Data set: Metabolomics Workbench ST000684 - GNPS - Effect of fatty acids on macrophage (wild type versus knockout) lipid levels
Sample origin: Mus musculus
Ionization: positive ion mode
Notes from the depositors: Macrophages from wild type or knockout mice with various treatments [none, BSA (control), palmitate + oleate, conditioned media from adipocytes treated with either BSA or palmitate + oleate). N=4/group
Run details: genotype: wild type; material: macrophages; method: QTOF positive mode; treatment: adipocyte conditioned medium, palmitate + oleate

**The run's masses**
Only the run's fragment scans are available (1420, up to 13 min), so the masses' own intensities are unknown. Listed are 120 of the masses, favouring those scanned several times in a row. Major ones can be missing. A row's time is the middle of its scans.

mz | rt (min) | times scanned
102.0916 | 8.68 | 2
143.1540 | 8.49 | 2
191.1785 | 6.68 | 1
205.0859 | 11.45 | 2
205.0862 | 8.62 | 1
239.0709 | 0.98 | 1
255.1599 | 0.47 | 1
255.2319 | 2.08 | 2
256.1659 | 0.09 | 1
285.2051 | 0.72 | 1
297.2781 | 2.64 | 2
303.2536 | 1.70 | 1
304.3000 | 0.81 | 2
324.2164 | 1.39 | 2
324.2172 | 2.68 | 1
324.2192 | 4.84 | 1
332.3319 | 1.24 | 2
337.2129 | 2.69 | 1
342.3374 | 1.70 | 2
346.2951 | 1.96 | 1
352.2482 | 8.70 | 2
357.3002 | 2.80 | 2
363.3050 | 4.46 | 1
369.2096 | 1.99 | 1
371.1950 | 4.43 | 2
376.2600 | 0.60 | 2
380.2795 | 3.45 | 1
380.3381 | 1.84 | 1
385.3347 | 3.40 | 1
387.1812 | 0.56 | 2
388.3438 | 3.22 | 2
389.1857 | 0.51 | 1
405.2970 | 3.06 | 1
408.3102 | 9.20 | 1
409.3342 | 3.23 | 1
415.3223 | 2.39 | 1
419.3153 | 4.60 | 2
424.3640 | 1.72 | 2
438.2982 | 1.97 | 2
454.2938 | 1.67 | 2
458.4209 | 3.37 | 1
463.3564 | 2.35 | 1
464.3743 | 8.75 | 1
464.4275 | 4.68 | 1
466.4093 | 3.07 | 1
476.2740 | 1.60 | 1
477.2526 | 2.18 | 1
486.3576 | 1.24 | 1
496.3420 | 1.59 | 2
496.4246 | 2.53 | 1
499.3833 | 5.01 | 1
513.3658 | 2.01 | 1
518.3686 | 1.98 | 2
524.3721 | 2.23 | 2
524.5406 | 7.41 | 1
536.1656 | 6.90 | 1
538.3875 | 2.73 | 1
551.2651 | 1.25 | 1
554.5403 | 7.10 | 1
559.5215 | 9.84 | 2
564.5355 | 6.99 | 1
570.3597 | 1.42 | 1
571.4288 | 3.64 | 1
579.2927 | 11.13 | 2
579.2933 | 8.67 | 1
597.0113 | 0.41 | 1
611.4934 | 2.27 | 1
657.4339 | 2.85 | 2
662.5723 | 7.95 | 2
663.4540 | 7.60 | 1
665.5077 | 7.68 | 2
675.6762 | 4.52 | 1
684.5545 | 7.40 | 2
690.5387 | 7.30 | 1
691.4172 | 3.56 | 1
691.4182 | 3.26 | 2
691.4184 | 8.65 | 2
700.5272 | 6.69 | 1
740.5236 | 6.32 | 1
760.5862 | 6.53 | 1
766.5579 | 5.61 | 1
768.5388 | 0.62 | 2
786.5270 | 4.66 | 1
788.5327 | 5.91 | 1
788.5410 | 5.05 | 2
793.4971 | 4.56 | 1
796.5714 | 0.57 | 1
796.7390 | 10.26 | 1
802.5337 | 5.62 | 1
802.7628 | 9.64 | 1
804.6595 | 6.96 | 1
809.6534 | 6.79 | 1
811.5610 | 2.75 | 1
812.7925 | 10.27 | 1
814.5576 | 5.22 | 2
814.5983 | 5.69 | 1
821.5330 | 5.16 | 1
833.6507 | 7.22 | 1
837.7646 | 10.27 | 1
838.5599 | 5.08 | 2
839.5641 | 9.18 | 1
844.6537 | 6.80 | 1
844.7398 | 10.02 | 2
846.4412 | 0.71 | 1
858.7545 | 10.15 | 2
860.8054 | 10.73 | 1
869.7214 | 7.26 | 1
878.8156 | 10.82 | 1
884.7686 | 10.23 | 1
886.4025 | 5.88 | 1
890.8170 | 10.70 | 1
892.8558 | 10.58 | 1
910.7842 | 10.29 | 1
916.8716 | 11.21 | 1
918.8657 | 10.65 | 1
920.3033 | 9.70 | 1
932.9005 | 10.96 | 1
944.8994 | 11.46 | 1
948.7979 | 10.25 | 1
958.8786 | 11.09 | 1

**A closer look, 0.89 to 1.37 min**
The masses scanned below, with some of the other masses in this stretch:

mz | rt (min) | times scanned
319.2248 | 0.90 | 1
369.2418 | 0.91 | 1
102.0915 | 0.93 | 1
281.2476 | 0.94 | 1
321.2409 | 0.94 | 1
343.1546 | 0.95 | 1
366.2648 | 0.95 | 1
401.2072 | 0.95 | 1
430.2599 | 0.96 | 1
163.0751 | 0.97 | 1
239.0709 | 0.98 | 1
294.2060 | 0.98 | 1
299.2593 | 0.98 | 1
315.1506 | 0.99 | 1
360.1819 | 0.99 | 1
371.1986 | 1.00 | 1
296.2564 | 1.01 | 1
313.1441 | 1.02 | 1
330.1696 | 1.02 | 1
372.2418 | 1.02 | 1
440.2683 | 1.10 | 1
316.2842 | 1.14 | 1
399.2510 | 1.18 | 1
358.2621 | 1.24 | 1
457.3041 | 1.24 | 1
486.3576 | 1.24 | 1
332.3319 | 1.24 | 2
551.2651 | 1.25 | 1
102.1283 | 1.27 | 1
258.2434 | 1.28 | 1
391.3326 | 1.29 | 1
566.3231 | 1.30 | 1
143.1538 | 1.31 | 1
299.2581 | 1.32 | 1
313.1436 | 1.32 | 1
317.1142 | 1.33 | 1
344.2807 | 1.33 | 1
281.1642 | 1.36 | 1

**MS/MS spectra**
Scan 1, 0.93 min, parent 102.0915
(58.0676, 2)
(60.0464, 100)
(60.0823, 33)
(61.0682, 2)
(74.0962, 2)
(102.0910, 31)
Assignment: Ion formula probably C5H12NO+.

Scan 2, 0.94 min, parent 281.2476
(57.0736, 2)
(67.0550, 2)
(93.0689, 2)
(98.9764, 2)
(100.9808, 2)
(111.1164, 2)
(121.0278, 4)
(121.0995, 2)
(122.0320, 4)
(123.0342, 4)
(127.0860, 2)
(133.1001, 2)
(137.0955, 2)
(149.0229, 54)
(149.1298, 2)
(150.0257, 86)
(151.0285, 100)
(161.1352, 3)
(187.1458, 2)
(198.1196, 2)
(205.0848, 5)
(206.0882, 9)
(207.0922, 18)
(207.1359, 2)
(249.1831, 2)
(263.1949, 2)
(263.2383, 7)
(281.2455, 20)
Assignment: Ion formula probably C18H33O2+. This ion alone may not settle the call. Much of the strong signal is not assigned to this ion.

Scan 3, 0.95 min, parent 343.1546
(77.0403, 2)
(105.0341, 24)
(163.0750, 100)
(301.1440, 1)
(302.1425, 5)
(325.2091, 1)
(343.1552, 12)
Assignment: Tentatively Di(propylene glycol) dibenzoate, CC(COCC(C)OC(=O)c1ccccc1)OC(=O)c1ccccc1 (C20H22O5, [M+H]+). Confidence 0.69. Likely class: Benzene and substituted derivatives.
Chance of each structure for C20H22O5 [M+H]+:
  Di(propylene glycol) dibenzoate, CC(COCC(C)OC(=O)c1ccccc1)OC(=O)c1ccccc1, p=0.69
  2-(2-benzoyloxypropoxy)propyl benzoate, CC(COC(=O)c1ccccc1)OCC(C)OC(=O)c1ccccc1, p=0.09
  3-(3-benzoyloxypropoxy)propyl benzoate, O=C(OCCCOCCCOC(=O)c1ccccc1)c1ccccc1, p=0.08
  2-(1-benzoyloxypropan-2-yloxy)propyl benzoate, CC(COC(=O)c1ccccc1)OC(C)COC(=O)c1ccccc1, p=0.08
  other, p=0.06
Peak formulas, by exact mass:
  m/z 343.1552 C20H23O5+ (precursor)
  m/z 163.0750 C10H11O2+ loss of C10H12O3
  m/z 105.0341 C7H5O+

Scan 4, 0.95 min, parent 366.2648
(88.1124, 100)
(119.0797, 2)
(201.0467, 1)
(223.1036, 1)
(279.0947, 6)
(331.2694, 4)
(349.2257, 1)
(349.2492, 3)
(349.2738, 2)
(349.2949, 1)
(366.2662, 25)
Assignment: Fragments with one fitting formula: 88.1124 C5H14N+. Tentative formulas, best first: C21H36NO4+ 0.56.

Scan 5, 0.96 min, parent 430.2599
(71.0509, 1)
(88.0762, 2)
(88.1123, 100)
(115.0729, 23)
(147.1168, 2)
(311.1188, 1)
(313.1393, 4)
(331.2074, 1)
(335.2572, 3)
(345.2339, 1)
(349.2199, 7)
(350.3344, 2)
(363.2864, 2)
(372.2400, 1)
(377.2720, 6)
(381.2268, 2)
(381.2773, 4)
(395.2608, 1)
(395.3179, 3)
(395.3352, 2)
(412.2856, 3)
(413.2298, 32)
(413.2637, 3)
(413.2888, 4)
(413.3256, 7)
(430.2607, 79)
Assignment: Fragments with one fitting formula: 88.1123 C5H14N+. Tentative formulas, best first: C25H36NO5+ 0.58.

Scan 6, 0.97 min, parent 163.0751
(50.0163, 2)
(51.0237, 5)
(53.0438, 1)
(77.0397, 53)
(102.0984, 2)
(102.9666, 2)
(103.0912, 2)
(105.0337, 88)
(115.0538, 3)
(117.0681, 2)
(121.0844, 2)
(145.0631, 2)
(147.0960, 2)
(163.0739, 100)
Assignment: Ion formula probably C10H11O2+. A better scan would help confirm this. Confidence 0.67.
Chance of each structure for C10H10O2 [M+H]+:
  Benzoylacetone, CC(=O)CC(=O)c1ccccc1, p=0.26
  other, p=0.74
Peak formulas, by exact mass:
  m/z 163.0739 C10H11O2+ (precursor)
  m/z 105.0337 C7H5O+ loss of C3H6O
  m/z 51.0237 C4H3+ loss of C6H8O2

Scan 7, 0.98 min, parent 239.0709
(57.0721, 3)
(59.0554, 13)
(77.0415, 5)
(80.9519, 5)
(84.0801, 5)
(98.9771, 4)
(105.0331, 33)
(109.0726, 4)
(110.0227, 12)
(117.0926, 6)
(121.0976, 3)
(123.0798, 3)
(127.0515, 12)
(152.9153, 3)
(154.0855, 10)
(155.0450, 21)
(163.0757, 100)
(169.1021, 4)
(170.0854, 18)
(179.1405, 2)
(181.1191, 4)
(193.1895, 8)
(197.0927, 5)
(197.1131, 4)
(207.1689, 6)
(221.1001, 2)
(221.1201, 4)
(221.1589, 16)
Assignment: Fragments with one fitting formula: 84.0801 C5H10N+.

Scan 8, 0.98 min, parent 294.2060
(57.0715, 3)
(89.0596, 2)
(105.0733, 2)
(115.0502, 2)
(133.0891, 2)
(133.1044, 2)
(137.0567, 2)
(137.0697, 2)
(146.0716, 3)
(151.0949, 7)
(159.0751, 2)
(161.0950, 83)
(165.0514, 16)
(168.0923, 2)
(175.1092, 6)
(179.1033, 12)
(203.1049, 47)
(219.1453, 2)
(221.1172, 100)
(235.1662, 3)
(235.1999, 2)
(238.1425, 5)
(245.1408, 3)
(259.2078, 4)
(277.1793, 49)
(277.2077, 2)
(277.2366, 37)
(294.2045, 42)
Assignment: Ion formula C17H28NO3+; adduct and structure open. A better scan would help confirm this. Confidence 0.93.
Peak formulas, by exact mass:
  m/z 294.2045 C17H28NO3+ (precursor)
  m/z 277.1793 C17H25O3+ loss of NH3
  m/z 238.1425 C13H20NO3+ loss of C4H8
  m/z 221.1172 C13H17O3+ loss of C4H11N
  m/z 161.0950 C11H13O+ loss of C6H15NO2

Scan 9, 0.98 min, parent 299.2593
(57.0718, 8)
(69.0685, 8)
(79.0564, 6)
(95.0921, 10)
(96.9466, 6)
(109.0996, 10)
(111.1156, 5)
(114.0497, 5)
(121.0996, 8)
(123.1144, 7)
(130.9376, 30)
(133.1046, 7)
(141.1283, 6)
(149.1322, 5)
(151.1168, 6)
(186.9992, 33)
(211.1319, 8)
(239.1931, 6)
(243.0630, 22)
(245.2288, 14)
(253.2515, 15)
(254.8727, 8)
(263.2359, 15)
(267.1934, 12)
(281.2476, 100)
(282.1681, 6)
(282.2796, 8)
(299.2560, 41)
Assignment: C18H35O3+; most likely C18H34O3 as [M+H]+. No structure assigned. A better scan would help confirm this. Confidence 0.83.
Peak formulas, by exact mass:
  m/z 299.2560 C18H35O3+ (precursor)
  m/z 281.2476 C18H33O2+ loss of H2O
  m/z 263.2359 C18H31O+ loss of 2 H2O
  m/z 253.2515 C17H33O+ loss of CH2O2
  m/z 149.1322 C11H17+

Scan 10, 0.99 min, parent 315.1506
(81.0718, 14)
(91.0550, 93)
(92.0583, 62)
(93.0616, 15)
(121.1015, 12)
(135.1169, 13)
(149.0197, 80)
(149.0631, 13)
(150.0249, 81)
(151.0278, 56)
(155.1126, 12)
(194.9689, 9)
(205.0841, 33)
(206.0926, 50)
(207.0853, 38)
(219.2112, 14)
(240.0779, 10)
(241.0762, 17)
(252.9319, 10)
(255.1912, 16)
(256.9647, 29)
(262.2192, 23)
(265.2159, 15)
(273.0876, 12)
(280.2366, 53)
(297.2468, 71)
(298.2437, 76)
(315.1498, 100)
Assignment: Ion formula probably C19H21O4+. The selected precursor is its M+2 isotope peak.

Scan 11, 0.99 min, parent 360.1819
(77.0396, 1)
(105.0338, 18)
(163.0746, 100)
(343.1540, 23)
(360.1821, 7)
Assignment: Appears at about the same time as scan 3, and together they fit one molecule, C20H22O5, as [M+H]+ there and [M+NH4]+ here. Tentatively Di(propylene glycol) dibenzoate, CC(COCC(C)OC(=O)c1ccccc1)OC(=O)c1ccccc1 or a related isomer (C20H22O5, [M+NH4]+). Confidence 0.58.
Chance of each structure for C20H22O5 [M+NH4]+:
  Di(propylene glycol) dibenzoate, CC(COCC(C)OC(=O)c1ccccc1)OC(=O)c1ccccc1, p=0.40
  3-(3-benzoyloxypropoxy)propyl benzoate, O=C(OCCCOCCCOC(=O)c1ccccc1)c1ccccc1, p=0.08
  2-(2-benzoyloxypropoxy)propyl benzoate, CC(COC(=O)c1ccccc1)OCC(C)OC(=O)c1ccccc1, p=0.04
  2-(1-benzoyloxypropan-2-yloxy)propyl benzoate, CC(COC(=O)c1ccccc1)OC(C)COC(=O)c1ccccc1, p=0.03
  other, p=0.45
Peak formulas, by exact mass:
  m/z 360.1821 C20H26NO5+ (precursor)
  m/z 343.1540 C20H23O5+ loss of NH3
  m/z 163.0746 C10H11O2+ loss of C10H15NO3
  m/z 105.0338 C7H5O+

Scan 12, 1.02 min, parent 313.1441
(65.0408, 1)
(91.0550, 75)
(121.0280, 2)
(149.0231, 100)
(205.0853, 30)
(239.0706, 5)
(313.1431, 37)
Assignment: Likely Benzyl butyl phthalate, CCCCOC(=O)c1ccccc1C(=O)OCc1ccccc1 or a close isomer (C19H20O4, [M+H]+). Confidence 0.81.
Chance of each structure for C19H20O4 [M+H]+:
  Benzyl butyl phthalate, CCCCOC(=O)c1ccccc1C(=O)OCc1ccccc1, p=0.45
  other, p=0.55
Peak formulas, by exact mass:
  m/z 313.1431 C19H21O4+ (precursor)
  m/z 239.0706 C15H11O3+ loss of C4H10O
  m/z 205.0853 C12H13O3+ loss of C7H8O
  m/z 149.0231 C8H5O3+ loss of C11H16O
  m/z 91.0550 C7H7+

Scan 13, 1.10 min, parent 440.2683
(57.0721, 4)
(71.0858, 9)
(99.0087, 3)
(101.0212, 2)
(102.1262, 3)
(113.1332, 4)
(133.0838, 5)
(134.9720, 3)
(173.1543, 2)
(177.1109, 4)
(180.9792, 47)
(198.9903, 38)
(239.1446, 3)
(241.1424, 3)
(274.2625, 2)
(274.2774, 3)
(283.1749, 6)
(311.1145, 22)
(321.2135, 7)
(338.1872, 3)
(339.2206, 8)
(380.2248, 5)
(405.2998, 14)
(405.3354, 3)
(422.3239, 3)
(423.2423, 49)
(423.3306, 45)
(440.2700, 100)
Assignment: Likely Docusate, CCCCC(CC)COC(=O)CC(C(=O)OCC(CC)CCCC)S(=O)(=O)O or a close isomer (C20H38O7S, [M+NH4]+). Confidence 0.76.
Chance of each structure for C20H38O7S [M+NH4]+:
  Docusate, CCCCC(CC)COC(=O)CC(C(=O)OCC(CC)CCCC)S(=O)(=O)O, p=0.39
  1,4-dioctoxy-1,4-dioxobutane-2-sulfonic acid, CCCCCCCCOC(=O)CC(C(=O)OCCCCCCCC)S(=O)(=O)O, p=0.19
  1,4-bis(2-methylheptoxy)-1,4-dioxobutane-2-sulfonic acid, CCCCCC(C)COC(=O)CC(C(=O)OCC(C)CCCCC)S(=O)(=O)O, p=0.08
  1,4-di(octan-3-yloxy)-1,4-dioxobutane-2-sulfonic acid, CCCCCC(CC)OC(=O)CC(C(=O)OC(CC)CCCCC)S(=O)(=O)O, p=0.06
  1,4-di(octan-2-yloxy)-1,4-dioxobutane-2-sulfonic acid, CCCCCCC(C)OC(=O)CC(C(=O)OC(C)CCCCCC)S(=O)(=O)O, p=0.06
  other, p=0.22
Peak formulas, by exact mass:
  m/z 440.2700 C20H42NO7S+ (precursor)
  m/z 423.2423 C20H39O7S+ loss of NH3
  m/z 339.2206 C16H35O5S+ loss of C4H7NO2
  m/z 311.1145 C12H23O7S+ loss of C8H19N
  m/z 283.1749 C12H27O7+ loss of C8H15NS
  m/z 241.1424 C13H21O4+
  m/z 198.9903 C4H7O7S+
  m/z 180.9792 C4H5O6S+
  m/z 173.1543 C10H21O2+
  m/z 113.1332 C8H17+
  m/z 71.0858 C5H11+

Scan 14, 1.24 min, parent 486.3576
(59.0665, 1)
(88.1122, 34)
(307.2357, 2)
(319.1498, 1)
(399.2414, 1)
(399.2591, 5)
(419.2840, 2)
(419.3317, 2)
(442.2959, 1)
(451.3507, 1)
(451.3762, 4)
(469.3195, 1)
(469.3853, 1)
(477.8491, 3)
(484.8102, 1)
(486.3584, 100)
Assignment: Tentatively 3,5-Ditert-butyl-4-hydroxybenzaldehyde, CC(C)(C)c1cc(C=O)cc(C(C)(C)C)c1O (C15H22O2, [2M+NH4]+). This ion alone may not settle the call. Confidence 0.68.
Peak formulas, by exact mass:
  m/z 486.3584 C30H48NO4+ (precursor)
  m/z 88.1122 C5H14N+

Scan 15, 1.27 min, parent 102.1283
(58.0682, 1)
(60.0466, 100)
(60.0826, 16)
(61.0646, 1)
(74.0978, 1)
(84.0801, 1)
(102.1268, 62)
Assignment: Ion formula probably C6H16N+.

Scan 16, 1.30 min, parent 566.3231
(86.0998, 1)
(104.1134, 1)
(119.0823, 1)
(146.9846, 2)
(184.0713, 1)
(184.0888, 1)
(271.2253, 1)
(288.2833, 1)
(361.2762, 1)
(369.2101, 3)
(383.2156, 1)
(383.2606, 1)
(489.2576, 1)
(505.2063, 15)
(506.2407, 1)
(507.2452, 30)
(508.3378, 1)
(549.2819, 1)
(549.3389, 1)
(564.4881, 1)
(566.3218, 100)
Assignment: Probably LPC 20:4, C28H50NO7P, as [M+Na]+. Confidence 0.73.
Peak formulas, by exact mass:
  m/z 566.3218 C28H50NNaO7P+ (precursor)
  m/z 507.2452 C25H41NaO7P+ loss of C3H9N
  m/z 146.9846 C4H4O4P+

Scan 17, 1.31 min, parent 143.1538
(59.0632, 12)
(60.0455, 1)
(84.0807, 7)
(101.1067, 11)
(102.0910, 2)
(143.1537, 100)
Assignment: C8H19N2+; most likely C8H18N2 as [M+H]+. No structure assigned. Confidence 0.87.
Chance of each structure for C8H18N2 [M+H]+:
  N,N'-di(propan-2-yl)ethene-1,2-diamine, CC(C)NC=CNC(C)C, p=0.06
  N,N'-di(propan-2-yl)ethanimidamide, CC(=NC(C)C)NC(C)C, p=0.06
  other, p=0.88
Peak formulas, by exact mass:
  m/z 143.1537 C8H19N2+ (precursor)
  m/z 101.1067 C5H13N2+ loss of C3H6
  m/z 84.0807 C5H10N+ loss of C3H9N

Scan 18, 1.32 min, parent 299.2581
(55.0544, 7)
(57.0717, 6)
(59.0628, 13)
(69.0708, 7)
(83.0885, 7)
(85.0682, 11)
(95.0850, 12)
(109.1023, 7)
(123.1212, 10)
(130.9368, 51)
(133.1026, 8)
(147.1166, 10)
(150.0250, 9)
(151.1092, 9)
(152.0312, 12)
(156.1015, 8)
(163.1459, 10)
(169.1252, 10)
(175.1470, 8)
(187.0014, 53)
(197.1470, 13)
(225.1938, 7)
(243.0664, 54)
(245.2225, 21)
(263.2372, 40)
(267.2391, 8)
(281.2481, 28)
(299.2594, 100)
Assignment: Ion formula C18H35O3+; adduct and structure open.

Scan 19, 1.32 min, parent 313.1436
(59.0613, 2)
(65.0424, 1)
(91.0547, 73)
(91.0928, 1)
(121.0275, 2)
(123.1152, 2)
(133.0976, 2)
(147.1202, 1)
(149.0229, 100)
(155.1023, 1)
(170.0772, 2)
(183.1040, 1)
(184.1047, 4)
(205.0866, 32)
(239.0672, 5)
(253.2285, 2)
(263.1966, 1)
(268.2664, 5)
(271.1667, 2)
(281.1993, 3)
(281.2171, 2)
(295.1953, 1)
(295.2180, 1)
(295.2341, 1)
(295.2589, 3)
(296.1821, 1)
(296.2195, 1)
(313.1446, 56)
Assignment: Likely Benzyl butyl phthalate, CCCCOC(=O)c1ccccc1C(=O)OCc1ccccc1 or a close isomer (C19H20O4, [M+H]+). Confidence 0.80. Likely class: Benzene and substituted derivatives.
Chance of each structure for C19H20O4 [M+H]+:
  Benzyl butyl phthalate, CCCCOC(=O)c1ccccc1C(=O)OCc1ccccc1, p=0.44
  other, p=0.56
Peak formulas, by exact mass:
  m/z 313.1446 C19H21O4+ (precursor)
  m/z 205.0866 C12H13O3+ loss of C7H8O
  m/z 149.0229 C8H5O3+ loss of C11H16O
  m/z 91.0547 C7H7+

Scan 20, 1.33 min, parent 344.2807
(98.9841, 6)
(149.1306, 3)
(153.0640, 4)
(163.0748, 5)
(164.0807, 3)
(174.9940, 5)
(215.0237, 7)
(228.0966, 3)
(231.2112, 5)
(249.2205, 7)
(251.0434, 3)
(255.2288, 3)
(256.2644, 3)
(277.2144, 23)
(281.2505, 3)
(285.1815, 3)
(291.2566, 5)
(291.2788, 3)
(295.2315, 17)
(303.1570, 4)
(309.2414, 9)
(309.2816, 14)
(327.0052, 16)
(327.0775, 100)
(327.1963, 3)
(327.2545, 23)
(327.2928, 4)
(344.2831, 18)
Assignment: C19H38NO4+; most likely C19H34O4 as [M+NH4]+. No structure assigned.

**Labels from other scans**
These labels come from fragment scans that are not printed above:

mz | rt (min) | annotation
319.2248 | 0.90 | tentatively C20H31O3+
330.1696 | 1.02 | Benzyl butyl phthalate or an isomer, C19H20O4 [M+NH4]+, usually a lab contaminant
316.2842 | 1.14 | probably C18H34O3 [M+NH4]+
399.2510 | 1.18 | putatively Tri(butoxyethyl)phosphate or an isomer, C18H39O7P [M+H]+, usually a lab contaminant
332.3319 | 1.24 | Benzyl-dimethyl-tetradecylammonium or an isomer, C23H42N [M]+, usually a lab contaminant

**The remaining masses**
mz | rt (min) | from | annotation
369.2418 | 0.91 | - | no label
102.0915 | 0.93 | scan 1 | tentatively C5H12NO+
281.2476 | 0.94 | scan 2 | tentatively C18H33O2+ (the spectrum may be mixed)
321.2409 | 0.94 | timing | probably [M+Na]+ of the molecule that gives 299.2593 (C18H34O3)
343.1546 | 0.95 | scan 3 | tentatively Di(propylene glycol) dibenzoate, C20H22O5 [M+H]+, usually a lab contaminant
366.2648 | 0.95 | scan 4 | no label
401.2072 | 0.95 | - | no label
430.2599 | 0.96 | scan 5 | no label
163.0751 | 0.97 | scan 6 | tentatively C10H11O2+
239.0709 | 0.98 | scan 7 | no label
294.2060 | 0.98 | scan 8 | probably C17H28NO3+
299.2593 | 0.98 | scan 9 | probably C18H34O3 [M+H]+
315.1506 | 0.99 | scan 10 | perhaps an isotope peak of C19H21O4+
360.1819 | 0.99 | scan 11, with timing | probably [M+NH4]+ of the molecule that gives 343.1546 (tentatively Di(propylene glycol) dibenzoate), usually a lab contaminant
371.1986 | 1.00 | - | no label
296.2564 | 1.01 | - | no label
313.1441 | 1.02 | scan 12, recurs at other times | likely Benzyl butyl phthalate or an isomer, C19H20O4 [M+H]+, usually a lab contaminant (perhaps background, or a peak's tail)
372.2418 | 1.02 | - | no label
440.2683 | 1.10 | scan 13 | likely Docusate or an isomer, C20H38O7S [M+NH4]+, usually a lab contaminant
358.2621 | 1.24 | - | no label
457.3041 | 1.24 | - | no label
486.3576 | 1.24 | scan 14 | tentatively 3,5-Ditert-butyl-4-hydroxybenzaldehyde, C15H22O2 [2M+NH4]+, usually a lab contaminant
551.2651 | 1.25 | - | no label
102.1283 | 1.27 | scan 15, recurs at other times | tentatively C6H16N+ (perhaps background, or a peak's tail)
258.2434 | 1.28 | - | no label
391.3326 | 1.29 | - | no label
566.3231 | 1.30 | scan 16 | likely LPC 20:4, C28H50NO7P [M+Na]+
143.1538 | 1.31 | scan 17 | probably C8H18N2 [M+H]+
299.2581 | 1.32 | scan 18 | probably C18H35O3+
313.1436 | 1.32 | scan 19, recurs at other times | likely Benzyl butyl phthalate or an isomer, C19H20O4 [M+H]+, usually a lab contaminant (perhaps background, or a peak's tail)
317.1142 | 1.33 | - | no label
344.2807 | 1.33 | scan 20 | probably C19H34O4 [M+NH4]+
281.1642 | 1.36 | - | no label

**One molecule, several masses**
- At 0.95 min, 2 masses probably come from one molecule, tentatively Di(propylene glycol) dibenzoate (C20H22O5), usually a lab contaminant: 343.1546 [M+H]+ and 360.1819 [M+NH4]+.
- At 0.98 min, 2 masses probably come from one molecule, C18H34O3: 299.2593 [M+H]+ and 321.2409 [M+Na]+.